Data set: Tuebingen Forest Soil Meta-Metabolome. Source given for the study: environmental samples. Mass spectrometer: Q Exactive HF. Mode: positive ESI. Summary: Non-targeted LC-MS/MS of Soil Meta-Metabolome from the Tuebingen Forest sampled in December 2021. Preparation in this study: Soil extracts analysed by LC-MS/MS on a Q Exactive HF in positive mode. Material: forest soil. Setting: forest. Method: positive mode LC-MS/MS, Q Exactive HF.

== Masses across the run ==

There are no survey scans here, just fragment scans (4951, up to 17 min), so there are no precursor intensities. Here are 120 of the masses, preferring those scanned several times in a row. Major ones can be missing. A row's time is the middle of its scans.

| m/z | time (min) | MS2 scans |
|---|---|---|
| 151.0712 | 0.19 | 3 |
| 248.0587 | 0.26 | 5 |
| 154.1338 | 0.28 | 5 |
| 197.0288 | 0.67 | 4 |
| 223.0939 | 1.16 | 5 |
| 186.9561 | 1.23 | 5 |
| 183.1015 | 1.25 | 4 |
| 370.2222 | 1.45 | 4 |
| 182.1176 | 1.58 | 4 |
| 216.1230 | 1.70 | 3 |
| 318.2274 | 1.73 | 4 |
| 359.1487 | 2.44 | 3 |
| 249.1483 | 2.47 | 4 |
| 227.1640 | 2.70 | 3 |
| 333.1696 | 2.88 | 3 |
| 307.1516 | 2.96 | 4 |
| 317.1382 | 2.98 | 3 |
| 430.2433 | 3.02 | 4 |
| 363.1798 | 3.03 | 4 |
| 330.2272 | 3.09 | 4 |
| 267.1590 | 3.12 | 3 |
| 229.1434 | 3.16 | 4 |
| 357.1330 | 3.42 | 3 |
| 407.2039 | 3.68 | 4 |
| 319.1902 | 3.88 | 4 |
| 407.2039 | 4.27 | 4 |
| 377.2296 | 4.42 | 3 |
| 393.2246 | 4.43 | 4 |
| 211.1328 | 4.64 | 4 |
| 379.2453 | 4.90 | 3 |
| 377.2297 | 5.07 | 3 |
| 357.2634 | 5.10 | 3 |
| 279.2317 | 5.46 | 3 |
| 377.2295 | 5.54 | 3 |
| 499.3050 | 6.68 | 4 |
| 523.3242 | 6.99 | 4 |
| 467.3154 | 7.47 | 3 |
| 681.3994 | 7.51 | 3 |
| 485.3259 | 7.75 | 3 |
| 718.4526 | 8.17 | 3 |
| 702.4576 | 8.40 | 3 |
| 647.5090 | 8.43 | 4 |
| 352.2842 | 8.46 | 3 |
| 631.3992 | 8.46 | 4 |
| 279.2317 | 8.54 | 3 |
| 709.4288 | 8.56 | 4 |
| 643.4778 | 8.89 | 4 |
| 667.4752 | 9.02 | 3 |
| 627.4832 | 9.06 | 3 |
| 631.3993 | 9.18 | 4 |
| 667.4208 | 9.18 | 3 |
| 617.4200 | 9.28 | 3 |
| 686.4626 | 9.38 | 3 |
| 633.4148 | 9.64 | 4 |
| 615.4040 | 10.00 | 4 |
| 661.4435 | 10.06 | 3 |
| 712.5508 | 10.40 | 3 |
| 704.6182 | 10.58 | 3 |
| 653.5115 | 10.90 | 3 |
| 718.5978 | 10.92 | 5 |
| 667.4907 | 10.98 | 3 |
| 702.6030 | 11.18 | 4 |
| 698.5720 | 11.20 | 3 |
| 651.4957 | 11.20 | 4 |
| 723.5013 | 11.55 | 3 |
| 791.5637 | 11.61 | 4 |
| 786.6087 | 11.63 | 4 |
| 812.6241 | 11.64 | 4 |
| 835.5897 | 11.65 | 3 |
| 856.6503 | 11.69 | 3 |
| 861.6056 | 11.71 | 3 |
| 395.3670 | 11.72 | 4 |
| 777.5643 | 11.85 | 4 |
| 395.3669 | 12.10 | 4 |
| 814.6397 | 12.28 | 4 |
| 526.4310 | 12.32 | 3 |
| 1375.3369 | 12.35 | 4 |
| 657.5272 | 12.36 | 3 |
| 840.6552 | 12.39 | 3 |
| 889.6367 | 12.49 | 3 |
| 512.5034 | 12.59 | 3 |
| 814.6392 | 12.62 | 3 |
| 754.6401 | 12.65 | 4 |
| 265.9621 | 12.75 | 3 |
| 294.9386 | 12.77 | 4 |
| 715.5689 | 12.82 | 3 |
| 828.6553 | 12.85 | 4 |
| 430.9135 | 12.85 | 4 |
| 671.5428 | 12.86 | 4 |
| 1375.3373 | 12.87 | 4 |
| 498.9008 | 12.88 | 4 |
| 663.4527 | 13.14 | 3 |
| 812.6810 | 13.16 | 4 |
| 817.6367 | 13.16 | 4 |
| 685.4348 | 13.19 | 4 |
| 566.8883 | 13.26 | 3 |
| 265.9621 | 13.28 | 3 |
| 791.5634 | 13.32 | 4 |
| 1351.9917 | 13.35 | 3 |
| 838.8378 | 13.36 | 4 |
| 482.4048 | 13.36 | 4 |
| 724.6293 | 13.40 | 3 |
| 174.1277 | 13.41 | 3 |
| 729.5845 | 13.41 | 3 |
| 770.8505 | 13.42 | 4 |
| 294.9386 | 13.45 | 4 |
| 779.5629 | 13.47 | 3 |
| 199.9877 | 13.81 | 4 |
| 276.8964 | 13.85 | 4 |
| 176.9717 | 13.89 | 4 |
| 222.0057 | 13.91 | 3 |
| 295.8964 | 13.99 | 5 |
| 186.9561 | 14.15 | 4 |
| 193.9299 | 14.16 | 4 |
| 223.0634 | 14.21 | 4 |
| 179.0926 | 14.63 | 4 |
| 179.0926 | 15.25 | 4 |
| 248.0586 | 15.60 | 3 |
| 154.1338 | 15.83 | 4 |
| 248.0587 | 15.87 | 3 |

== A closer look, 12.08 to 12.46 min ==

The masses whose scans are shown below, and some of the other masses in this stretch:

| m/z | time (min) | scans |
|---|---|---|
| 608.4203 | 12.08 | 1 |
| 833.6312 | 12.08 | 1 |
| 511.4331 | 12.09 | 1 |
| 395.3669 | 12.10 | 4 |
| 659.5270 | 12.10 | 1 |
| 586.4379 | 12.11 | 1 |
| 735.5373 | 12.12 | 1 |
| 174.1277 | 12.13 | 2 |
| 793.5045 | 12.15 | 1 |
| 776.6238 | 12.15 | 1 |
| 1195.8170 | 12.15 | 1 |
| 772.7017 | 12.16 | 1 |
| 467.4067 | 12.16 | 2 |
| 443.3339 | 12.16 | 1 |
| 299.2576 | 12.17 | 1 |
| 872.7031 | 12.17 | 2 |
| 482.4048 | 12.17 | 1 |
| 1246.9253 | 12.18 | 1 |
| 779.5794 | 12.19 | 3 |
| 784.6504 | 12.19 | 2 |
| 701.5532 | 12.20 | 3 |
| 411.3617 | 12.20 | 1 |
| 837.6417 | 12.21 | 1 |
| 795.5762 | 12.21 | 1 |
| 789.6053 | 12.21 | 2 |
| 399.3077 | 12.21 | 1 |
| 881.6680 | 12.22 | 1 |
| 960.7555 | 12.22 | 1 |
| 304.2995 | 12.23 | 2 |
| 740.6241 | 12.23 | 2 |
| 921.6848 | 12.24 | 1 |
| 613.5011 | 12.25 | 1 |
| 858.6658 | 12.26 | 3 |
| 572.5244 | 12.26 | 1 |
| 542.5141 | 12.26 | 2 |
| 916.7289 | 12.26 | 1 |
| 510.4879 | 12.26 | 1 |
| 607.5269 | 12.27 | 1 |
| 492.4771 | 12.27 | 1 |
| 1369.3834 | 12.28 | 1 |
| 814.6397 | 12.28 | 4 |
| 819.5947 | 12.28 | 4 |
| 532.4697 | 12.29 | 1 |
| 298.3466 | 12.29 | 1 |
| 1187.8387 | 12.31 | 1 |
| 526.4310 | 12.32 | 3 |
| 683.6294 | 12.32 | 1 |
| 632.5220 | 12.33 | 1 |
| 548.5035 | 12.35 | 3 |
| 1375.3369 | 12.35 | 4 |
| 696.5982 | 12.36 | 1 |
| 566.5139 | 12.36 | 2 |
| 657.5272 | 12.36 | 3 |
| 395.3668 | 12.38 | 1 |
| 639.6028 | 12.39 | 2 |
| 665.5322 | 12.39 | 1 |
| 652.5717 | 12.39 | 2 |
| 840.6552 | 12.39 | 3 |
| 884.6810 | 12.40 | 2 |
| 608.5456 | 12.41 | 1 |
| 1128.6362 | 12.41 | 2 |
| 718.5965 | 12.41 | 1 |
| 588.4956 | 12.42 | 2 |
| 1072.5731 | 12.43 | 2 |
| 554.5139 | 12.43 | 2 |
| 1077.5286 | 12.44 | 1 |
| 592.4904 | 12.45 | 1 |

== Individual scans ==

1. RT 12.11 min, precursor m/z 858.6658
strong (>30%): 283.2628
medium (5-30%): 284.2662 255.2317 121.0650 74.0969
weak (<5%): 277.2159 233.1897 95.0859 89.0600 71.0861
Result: Likely CCCCCCCCCCCCCCCC(=O)OCCOCCOCCOCCOCCOCCOCCOCCOCCOc1ccc(CCCCCCCC)cc1 or a close isomer (C48H88O11, [M+NH4]+).
Peaks: 95.0859: C7H11+; 121.0650: C8H9O+; 233.1897: C16H25O+; 255.2317: C16H31O2+; 277.2159: C18H29O2+; 283.2628: C18H35O2+

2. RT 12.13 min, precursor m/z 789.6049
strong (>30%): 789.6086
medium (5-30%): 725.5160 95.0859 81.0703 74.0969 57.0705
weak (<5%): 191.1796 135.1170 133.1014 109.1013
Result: By mass alone: 109.1013 C8H13+, 95.0859 C7H11+, 81.0703 C6H9+, 74.0969 C4H12N+. Formula: undetermined. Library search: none.

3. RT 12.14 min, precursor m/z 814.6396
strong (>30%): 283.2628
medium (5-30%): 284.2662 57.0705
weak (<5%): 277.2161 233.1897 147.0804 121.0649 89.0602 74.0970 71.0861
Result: Likely CCCCCCCCCCCCCCCC(=O)OCCOCCOCCOCCOCCOCCOCCOCCOc1ccc(CCCCCCCC)cc1 or a close isomer (C46H84O10, [M+NH4]+).
Peaks: 57.0705: C4H9+; 121.0649: C8H9O+; 233.1897: C16H25O+; 277.2161: C18H29O2+; 283.2628: C18H35O2+

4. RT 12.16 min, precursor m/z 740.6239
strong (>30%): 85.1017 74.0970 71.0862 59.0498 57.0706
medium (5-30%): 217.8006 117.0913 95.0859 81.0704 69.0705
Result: Tentative composition C40H86NO10+.
Peaks: 57.0706: C4H9+; 59.0498: C3H7O+; 69.0705: C5H9+; 71.0862: C5H11+; 81.0704: C6H9+; 85.1017: C6H13+; 95.0859: C7H11+; 117.0913: C6H13O2+

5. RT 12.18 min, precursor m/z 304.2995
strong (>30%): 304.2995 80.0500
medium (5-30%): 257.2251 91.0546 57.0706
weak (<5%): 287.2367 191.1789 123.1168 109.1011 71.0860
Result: [M]+ of C21H38N; a weak lead is Cetylpyridinium, CCCCCCCCCCCCCCCC[n+]1ccccc1 or something close to it.
Ranked candidates for C21H38N [M]+: Cetylpyridinium, CCCCCCCCCCCCCCCC[n+]1ccccc1 21%; not listed 79%
Peaks: 57.0706: C4H9+; 71.0860: C5H11+; 80.0500: C5H6N+; 91.0546: C7H7+; 109.1011: C8H13+ loss of C13H25N; 191.1789: C14H23+ loss of C7H15N; 304.2995: precursor

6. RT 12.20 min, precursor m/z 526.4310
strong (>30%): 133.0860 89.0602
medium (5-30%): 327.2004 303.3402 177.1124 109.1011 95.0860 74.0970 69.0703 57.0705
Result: Tentative composition C27H60NO8+. Class: Organooxygen compounds.
Ranked candidates for C27H56O8 [M+NH4]+: CCCCCCCCCCCCCOCCOCCOCCOCCOCCOCCOCCO 24%; CC(C)CCCCCCCCCCOCCOCCOCCOCCOCCOCCOCCO 3%; CCCCCCCCCCCC(C)OCCOCCOCCOCCOCCOCCOCCO (in silico) 3%; not listed 70%
Peaks: 57.0705: C4H9+; 69.0703: C5H9+; 95.0860: C7H11+; 109.1011: C8H13+

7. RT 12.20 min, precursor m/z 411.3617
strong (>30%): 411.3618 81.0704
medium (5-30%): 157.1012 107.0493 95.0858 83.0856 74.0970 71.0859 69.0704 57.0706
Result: The ion is C29H47O+. Class: Steroids and steroid derivatives.
Peaks: 57.0706: C4H9+; 69.0704: C5H9+; 71.0859: C5H11+; 81.0704: C6H9+; 83.0856: C6H11+; 95.0858: C7H11+; 107.0493: C7H7O+; 411.3618: precursor

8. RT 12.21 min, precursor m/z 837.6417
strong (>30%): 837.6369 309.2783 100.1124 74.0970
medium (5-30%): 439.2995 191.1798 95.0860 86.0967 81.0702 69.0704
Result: By mass alone: 100.1124 C6H14N+, 95.0860 C7H11+, 86.0967 C5H12N+, 81.0702 C6H9+, 74.0970 C4H12N+, 69.0704 C5H9+. Formula: undetermined. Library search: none.

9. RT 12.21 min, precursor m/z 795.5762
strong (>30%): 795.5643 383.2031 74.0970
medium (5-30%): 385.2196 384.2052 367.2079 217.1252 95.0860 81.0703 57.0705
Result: By mass alone: 95.0860 C7H11+, 81.0703 C6H9+, 74.0970 C4H12N+. Formula: undetermined. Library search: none.

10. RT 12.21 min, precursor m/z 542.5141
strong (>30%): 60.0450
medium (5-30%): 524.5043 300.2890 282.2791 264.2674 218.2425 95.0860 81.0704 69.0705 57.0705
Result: C33H68NO4+; most likely C33H67NO4 as [M+H]+. No structure assigned. Class: Sphingolipids.
Peaks: 57.0705: C4H9+; 60.0450: C2H6NO+; 69.0705: C5H9+; 81.0704: C6H9+; 95.0860: C7H11+; 282.2791: C18H36NO+; 524.5043: C33H66NO3+ loss of H2O

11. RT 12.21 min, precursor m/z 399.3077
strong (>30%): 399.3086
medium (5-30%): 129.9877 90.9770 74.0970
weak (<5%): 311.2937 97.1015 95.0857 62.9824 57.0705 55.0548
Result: By mass alone: 97.1015 C7H13+, 95.0857 C7H11+, 74.0970 C4H12N+. Formula: undetermined. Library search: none.

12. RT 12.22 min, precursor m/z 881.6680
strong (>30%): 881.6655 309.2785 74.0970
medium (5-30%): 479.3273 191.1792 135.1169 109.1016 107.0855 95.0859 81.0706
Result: By mass alone: 109.1016 C8H13+, 107.0855 C8H11+, 95.0859 C7H11+. Formula: undetermined. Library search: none.

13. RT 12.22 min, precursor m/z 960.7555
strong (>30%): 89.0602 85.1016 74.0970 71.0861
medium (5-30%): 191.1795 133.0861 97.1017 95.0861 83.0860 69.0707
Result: By mass alone: 97.1017 C7H13+, 95.0861 C7H11+, 89.0602 C4H9O2+, 85.1016 C6H13+, 83.0860 C6H11+, 74.0970 C4H12N+, 71.0861 C5H11+. Formula: undetermined. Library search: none.

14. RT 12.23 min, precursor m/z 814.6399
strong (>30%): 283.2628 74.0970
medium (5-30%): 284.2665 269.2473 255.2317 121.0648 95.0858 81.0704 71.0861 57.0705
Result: Tentative composition C46H88NO10+.
Peaks: 57.0705: C4H9+; 71.0861: C5H11+; 81.0704: C6H9+; 95.0858: C7H11+; 121.0648: C8H9O+; 255.2317: C16H31O2+; 269.2473: C17H33O2+; 283.2628: C18H35O2+

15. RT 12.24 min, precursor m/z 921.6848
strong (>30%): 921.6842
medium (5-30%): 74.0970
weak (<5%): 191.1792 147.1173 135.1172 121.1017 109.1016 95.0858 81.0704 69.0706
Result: By mass alone: 109.1016 C8H13+, 95.0858 C7H11+, 81.0704 C6H9+, 74.0970 C4H12N+. Formula: undetermined. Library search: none.

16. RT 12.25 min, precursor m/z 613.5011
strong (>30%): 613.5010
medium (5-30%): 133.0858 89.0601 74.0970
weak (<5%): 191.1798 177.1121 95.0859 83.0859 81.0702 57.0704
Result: By mass alone: 95.0859 C7H11+, 89.0601 C4H9O2+, 83.0859 C6H11+, 81.0702 C6H9+, 57.0704 C4H9+. Formula: undetermined. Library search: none.

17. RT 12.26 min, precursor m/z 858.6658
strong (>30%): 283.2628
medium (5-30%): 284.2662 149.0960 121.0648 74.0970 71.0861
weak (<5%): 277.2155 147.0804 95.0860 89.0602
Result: Likely CCCCCCCCCCCCCCCC(=O)OCCOCCOCCOCCOCCOCCOCCOCCOCCOc1ccc(CCCCCCCC)cc1 or a close isomer (C48H88O11, [M+NH4]+).
Peaks: 71.0861: C5H11+; 121.0648: C8H9O+; 147.0804: C10H11O+; 283.2628: C18H35O2+

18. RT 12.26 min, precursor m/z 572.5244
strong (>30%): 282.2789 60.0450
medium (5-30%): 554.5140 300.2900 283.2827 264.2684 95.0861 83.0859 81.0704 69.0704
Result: C34H70NO5+; most likely C34H69NO5 as [M+H]+. No structure assigned. Class: Sphingolipids.
Peaks: 60.0450: C2H6NO+; 69.0704: C5H9+; 81.0704: C6H9+; 83.0859: C6H11+; 95.0861: C7H11+; 264.2684: C18H34N+; 282.2789: C18H36NO+; 300.2900: C18H38NO2+; 554.5140: C34H68NO4+ loss of H2O

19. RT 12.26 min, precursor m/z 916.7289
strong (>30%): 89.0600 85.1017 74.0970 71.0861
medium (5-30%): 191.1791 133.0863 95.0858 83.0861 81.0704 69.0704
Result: By mass alone: 95.0858 C7H11+, 89.0600 C4H9O2+, 85.1017 C6H13+, 81.0704 C6H9+, 74.0970 C4H12N+, 69.0704 C5H9+. Formula: undetermined. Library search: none.

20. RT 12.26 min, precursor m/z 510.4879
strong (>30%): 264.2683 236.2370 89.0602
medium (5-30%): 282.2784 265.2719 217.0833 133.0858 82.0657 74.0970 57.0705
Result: Lipid: Cer 32:1;O2 (C32H63NO3, [M+H]+).
Peaks: 57.0705: C4H9+; 74.0970: C4H12N+; 82.0657: C5H8N+; 236.2370: C16H30N+; 264.2683: C18H34N+

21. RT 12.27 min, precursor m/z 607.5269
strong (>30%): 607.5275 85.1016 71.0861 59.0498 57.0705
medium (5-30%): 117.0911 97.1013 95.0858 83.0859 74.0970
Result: By mass alone: 117.0911 C6H13O2+, 97.1013 C7H13+, 95.0858 C7H11+, 85.1016 C6H13+, 83.0859 C6H11+. Formula: undetermined. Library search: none.

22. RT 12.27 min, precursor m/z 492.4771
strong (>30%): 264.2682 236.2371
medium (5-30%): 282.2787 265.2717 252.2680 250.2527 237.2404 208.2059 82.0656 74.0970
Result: Appears at about the same time as scan 20, and together they fit one molecule, C32H63NO3, as [M+H]+ there and [M+H-H2O]+ here. ceramide; Cer 32:1;O2; C32H63NO3; [M+H-H2O]+. Sum composition; the individual chains are not resolved.
Peaks: 74.0970: C4H12N+; 82.0656: C5H8N+; 208.2059: C14H26N+; 236.2371: C16H30N+; 250.2527: C17H32N+; 252.2680: C17H34N+; 264.2682: C18H34N+; 282.2787: C18H36NO+

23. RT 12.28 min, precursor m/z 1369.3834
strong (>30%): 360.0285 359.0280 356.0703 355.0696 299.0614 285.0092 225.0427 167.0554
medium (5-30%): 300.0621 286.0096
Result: Likely siloxane background ion.

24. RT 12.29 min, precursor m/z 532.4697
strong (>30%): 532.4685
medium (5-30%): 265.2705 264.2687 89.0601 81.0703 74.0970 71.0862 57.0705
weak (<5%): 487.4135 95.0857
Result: Appears at about the same time as scan 20, and the two masses fit one molecule, C32H63NO3, as [M+H]+ there and [M+Na]+ here. Probably Cer 32:1;O2, C32H63NO3, as [M+Na]+. This ion alone may not settle the call.
Peaks: 57.0705: C4H9+; 71.0862: C5H11+; 74.0970: C4H12N+; 81.0703: C6H9+; 95.0857: C7H11+; 264.2687: C18H34N+; 487.4135: C30H56NaO3+ loss of C2H7N; 532.4685: precursor

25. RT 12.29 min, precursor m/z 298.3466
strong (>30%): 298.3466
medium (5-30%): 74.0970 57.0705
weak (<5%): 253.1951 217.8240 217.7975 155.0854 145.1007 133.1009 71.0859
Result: The ion is C20H44N+. Class: Organonitrogen compounds.
Peaks: 57.0705: C4H9+; 71.0859: C5H11+; 74.0970: C4H12N+; 298.3466: precursor

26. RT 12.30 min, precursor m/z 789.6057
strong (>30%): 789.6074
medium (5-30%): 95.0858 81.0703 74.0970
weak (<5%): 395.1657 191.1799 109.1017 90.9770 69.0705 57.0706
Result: By mass alone: 109.1017 C8H13+, 95.0858 C7H11+, 81.0703 C6H9+, 74.0970 C4H12N+. Formula: undetermined. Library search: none.

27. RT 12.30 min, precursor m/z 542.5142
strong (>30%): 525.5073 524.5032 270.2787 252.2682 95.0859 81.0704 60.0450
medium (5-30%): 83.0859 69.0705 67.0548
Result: C33H68NO4+; most likely C33H67NO4 as [M+H]+. No structure assigned. Class: Sphingolipids.
Peaks: 60.0450: C2H6NO+; 67.0548: C5H7+; 69.0705: C5H9+; 81.0704: C6H9+; 83.0859: C6H11+; 95.0859: C7H11+; 252.2682: C17H34N+; 270.2787: C17H36NO+; 524.5032: C33H66NO3+ loss of H2O

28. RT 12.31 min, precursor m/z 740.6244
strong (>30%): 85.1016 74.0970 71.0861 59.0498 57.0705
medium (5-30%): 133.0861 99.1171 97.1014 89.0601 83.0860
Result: Tentative composition C40H86NO10+.
Peaks: 57.0705: C4H9+; 59.0498: C3H7O+; 71.0861: C5H11+; 83.0860: C6H11+; 85.1016: C6H13+; 97.1014: C7H13+; 99.1171: C7H15+

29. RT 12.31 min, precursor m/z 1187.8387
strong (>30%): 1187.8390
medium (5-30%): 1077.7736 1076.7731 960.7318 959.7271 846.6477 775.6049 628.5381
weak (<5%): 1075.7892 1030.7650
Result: Formula: undetermined. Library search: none.

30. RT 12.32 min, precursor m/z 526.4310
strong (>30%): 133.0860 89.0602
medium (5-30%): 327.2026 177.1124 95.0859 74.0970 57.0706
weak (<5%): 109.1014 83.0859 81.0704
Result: Tentative composition C27H60NO8+. Class: Organooxygen compounds.
Peaks: 57.0706: C4H9+; 81.0704: C6H9+; 83.0859: C6H11+; 95.0859: C7H11+; 109.1014: C8H13+; 327.2026: C14H31O8+ loss of C13H29N

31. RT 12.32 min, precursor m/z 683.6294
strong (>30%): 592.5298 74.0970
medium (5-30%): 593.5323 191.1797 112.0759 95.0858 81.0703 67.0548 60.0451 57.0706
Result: By mass alone: 112.0759 C6H10NO+, 95.0858 C7H11+, 81.0703 C6H9+, 67.0548 C5H7+. Formula: undetermined. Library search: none.

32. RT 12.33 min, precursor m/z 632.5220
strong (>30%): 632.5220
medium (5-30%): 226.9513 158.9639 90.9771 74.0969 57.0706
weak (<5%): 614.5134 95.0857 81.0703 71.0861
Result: Neutral losses: H2O to 614.5134. By mass alone: 95.0857 C7H11+, 81.0703 C6H9+, 74.0969 C4H12N+, 71.0861 C5H11+. Formula: undetermined. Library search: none.

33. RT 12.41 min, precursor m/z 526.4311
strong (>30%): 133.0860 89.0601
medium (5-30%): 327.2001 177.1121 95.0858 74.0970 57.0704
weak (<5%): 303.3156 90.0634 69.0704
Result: Tentative composition C27H60NO8+. Class: Organooxygen compounds.
Ranked candidates for C27H56O8 [M+NH4]+: CCCCCCCCCCCCCOCCOCCOCCOCCOCCOCCOCCO 24%; CC(C)CCCCCCCCCCOCCOCCOCCOCCOCCOCCOCCO 3%; CCCCCCCCCCCC(C)OCCOCCOCCOCCOCCOCCOCCO (in silico) 3%; not listed 70%
Peaks: 57.0704: C4H9+; 95.0858: C7H11+

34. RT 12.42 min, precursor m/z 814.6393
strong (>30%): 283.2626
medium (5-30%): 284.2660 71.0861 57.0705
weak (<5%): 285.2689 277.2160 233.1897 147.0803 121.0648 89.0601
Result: C46H88NO10+; most likely C46H84O10 as [M+NH4]+. No structure assigned.
Ranked candidates for C46H84O10 [M+NH4]+: CCCCCCCCCCCCCCCC(=O)OCCOCCOCCOCCOCCOCCOCCOCCOc1ccc(CCCCCCCC)cc1 45%; not listed 55%
Peaks: 57.0705: C4H9+; 71.0861: C5H11+; 121.0648: C8H9O+; 233.1897: C16H25O+; 283.2626: C18H35O2+

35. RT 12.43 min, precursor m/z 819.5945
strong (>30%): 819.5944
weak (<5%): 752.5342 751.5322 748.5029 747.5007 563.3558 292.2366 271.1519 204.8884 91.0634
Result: This mass peaks at the same time as that of scan 3, and together they fit one molecule, C46H84O10, as [M+NH4]+ there and [M+Na]+ here. So this ion is probably C46H84NaO10+.

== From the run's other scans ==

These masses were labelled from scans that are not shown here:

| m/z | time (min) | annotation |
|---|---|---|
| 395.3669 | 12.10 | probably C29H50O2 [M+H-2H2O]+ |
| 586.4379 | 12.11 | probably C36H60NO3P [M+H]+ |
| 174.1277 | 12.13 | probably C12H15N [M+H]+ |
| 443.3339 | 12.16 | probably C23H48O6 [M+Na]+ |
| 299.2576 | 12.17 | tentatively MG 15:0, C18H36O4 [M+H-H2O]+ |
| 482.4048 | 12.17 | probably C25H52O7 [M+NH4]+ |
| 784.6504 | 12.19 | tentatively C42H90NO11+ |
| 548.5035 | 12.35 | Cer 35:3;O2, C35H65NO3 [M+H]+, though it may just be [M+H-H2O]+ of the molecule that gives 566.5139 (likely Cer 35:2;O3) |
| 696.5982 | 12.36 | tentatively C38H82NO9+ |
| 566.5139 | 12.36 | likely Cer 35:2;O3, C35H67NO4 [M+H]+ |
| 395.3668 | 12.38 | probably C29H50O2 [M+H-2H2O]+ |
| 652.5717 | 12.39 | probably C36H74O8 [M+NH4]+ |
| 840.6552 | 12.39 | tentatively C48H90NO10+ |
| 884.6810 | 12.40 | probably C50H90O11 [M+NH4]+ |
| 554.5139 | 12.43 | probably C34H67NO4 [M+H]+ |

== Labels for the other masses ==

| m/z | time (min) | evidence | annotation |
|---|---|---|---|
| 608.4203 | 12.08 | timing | probably [M+Na]+ of the molecule that gives 586.4379 (C36H60NO3P) |
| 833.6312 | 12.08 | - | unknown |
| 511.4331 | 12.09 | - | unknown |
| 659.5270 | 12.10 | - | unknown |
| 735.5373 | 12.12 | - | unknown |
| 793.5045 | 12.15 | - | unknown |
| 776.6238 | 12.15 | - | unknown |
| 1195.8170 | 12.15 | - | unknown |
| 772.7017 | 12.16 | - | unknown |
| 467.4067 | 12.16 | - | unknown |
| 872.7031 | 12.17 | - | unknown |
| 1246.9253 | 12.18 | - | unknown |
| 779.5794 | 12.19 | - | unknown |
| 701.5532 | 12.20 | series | likely a PEG-type polymer or detergent, in a series with steps of C2H4O |
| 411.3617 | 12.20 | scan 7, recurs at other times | C29H47O+ (perhaps background, or a peak's tail) |
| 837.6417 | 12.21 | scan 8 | unknown |
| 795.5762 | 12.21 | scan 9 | unknown |
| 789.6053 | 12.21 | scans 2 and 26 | unknown |
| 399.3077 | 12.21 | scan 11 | unknown |
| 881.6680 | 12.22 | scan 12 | unknown |
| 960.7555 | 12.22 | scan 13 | unknown |
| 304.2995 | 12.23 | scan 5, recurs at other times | tentatively Cetylpyridinium or an isomer, C21H38N [M]+, usually a lab contaminant (perhaps background, or a peak's tail) |
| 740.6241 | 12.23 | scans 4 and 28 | tentatively C40H86NO10+ |
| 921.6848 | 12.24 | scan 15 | unknown |
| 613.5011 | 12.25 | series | likely a PEG-type polymer or detergent, in a series with steps of C2H4O |
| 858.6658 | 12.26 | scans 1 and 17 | likely CCCCCCCCCCCCCCCC(=O)OCCOCCOCCOCCOCCOCCOCCOCCOCCOc1ccc(CCCCCCCC)cc1 or an isomer, C48H88O11 [M+NH4]+, usually a lab contaminant |
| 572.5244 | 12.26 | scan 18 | probably C34H69NO5 [M+H]+ |
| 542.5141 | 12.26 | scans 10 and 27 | probably C33H67NO4 [M+H]+ |
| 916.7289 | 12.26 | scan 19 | unknown |
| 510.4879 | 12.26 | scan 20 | Cer 32:1;O2, C32H63NO3 [M+H]+ |
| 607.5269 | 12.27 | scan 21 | unknown |
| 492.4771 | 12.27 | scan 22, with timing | probably [M+H-H2O]+ of the molecule that gives 510.4879 (Cer 32:1;O2) |
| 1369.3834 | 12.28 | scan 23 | probably a siloxane background ion |
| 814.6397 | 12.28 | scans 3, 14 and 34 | likely CCCCCCCCCCCCCCCC(=O)OCCOCCOCCOCCOCCOCCOCCOCCOc1ccc(CCCCCCCC)cc1 or an isomer, C46H84O10 [M+NH4]+, usually a lab contaminant |
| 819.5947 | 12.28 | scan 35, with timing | probably [M+Na]+ of the molecule that gives 814.6397 (C46H84O10), usually a lab contaminant |
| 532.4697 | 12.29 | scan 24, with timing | probably [M+Na]+ of the molecule that gives 510.4879 (Cer 32:1;O2) |
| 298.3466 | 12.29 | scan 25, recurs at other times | C20H44N+ (perhaps background, or a peak's tail) |
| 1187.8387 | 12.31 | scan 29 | unknown |
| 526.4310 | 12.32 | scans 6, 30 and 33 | tentatively C27H60NO8+ |
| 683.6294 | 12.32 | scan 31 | unknown |
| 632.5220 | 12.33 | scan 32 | unknown |
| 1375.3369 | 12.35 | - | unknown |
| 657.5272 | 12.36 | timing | probably [M+Na]+ of the molecule that gives 652.5717 (C36H74O8) |
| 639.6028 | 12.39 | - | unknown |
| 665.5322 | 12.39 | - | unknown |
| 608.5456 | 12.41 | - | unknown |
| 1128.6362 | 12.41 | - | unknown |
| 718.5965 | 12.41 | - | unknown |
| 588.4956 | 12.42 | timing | probably [M+Na]+ of the molecule that gives 566.5139 (likely Cer 35:2;O3) |
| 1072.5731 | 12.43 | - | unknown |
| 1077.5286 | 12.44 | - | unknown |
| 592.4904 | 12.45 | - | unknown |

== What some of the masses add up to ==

- At 12.11 min, 2 masses probably come from one molecule, C36H60NO3P: 586.4379 [M+H]+ and 608.4203 [M+Na]+.
- At 12.26 min, 3 masses probably come from one molecule, Cer 32:1;O2 (C32H63NO3): 510.4879 [M+H]+, 532.4697 [M+Na]+ and 492.4771 [M+H-H2O]+.
- At 12.28 min, 2 masses probably come from one molecule, likely CCCCCCCCCCCCCCCC(=O)OCCOCCOCCOCCOCCOCCOCCOCCOc1ccc(CCCCCCCC)cc1 or an isomer (C46H84O10), usually a lab contaminant: 814.6397 [M+NH4]+ and 819.5947 [M+Na]+.
- At 12.36 min, 2 masses probably come from one molecule, likely Cer 35:2;O3 (C35H67NO4): 566.5139 [M+H]+ and 588.4956 [M+Na]+.
- At 12.39 min, 2 masses probably come from one molecule, C36H74O8: 652.5717 [M+NH4]+ and 657.5272 [M+Na]+.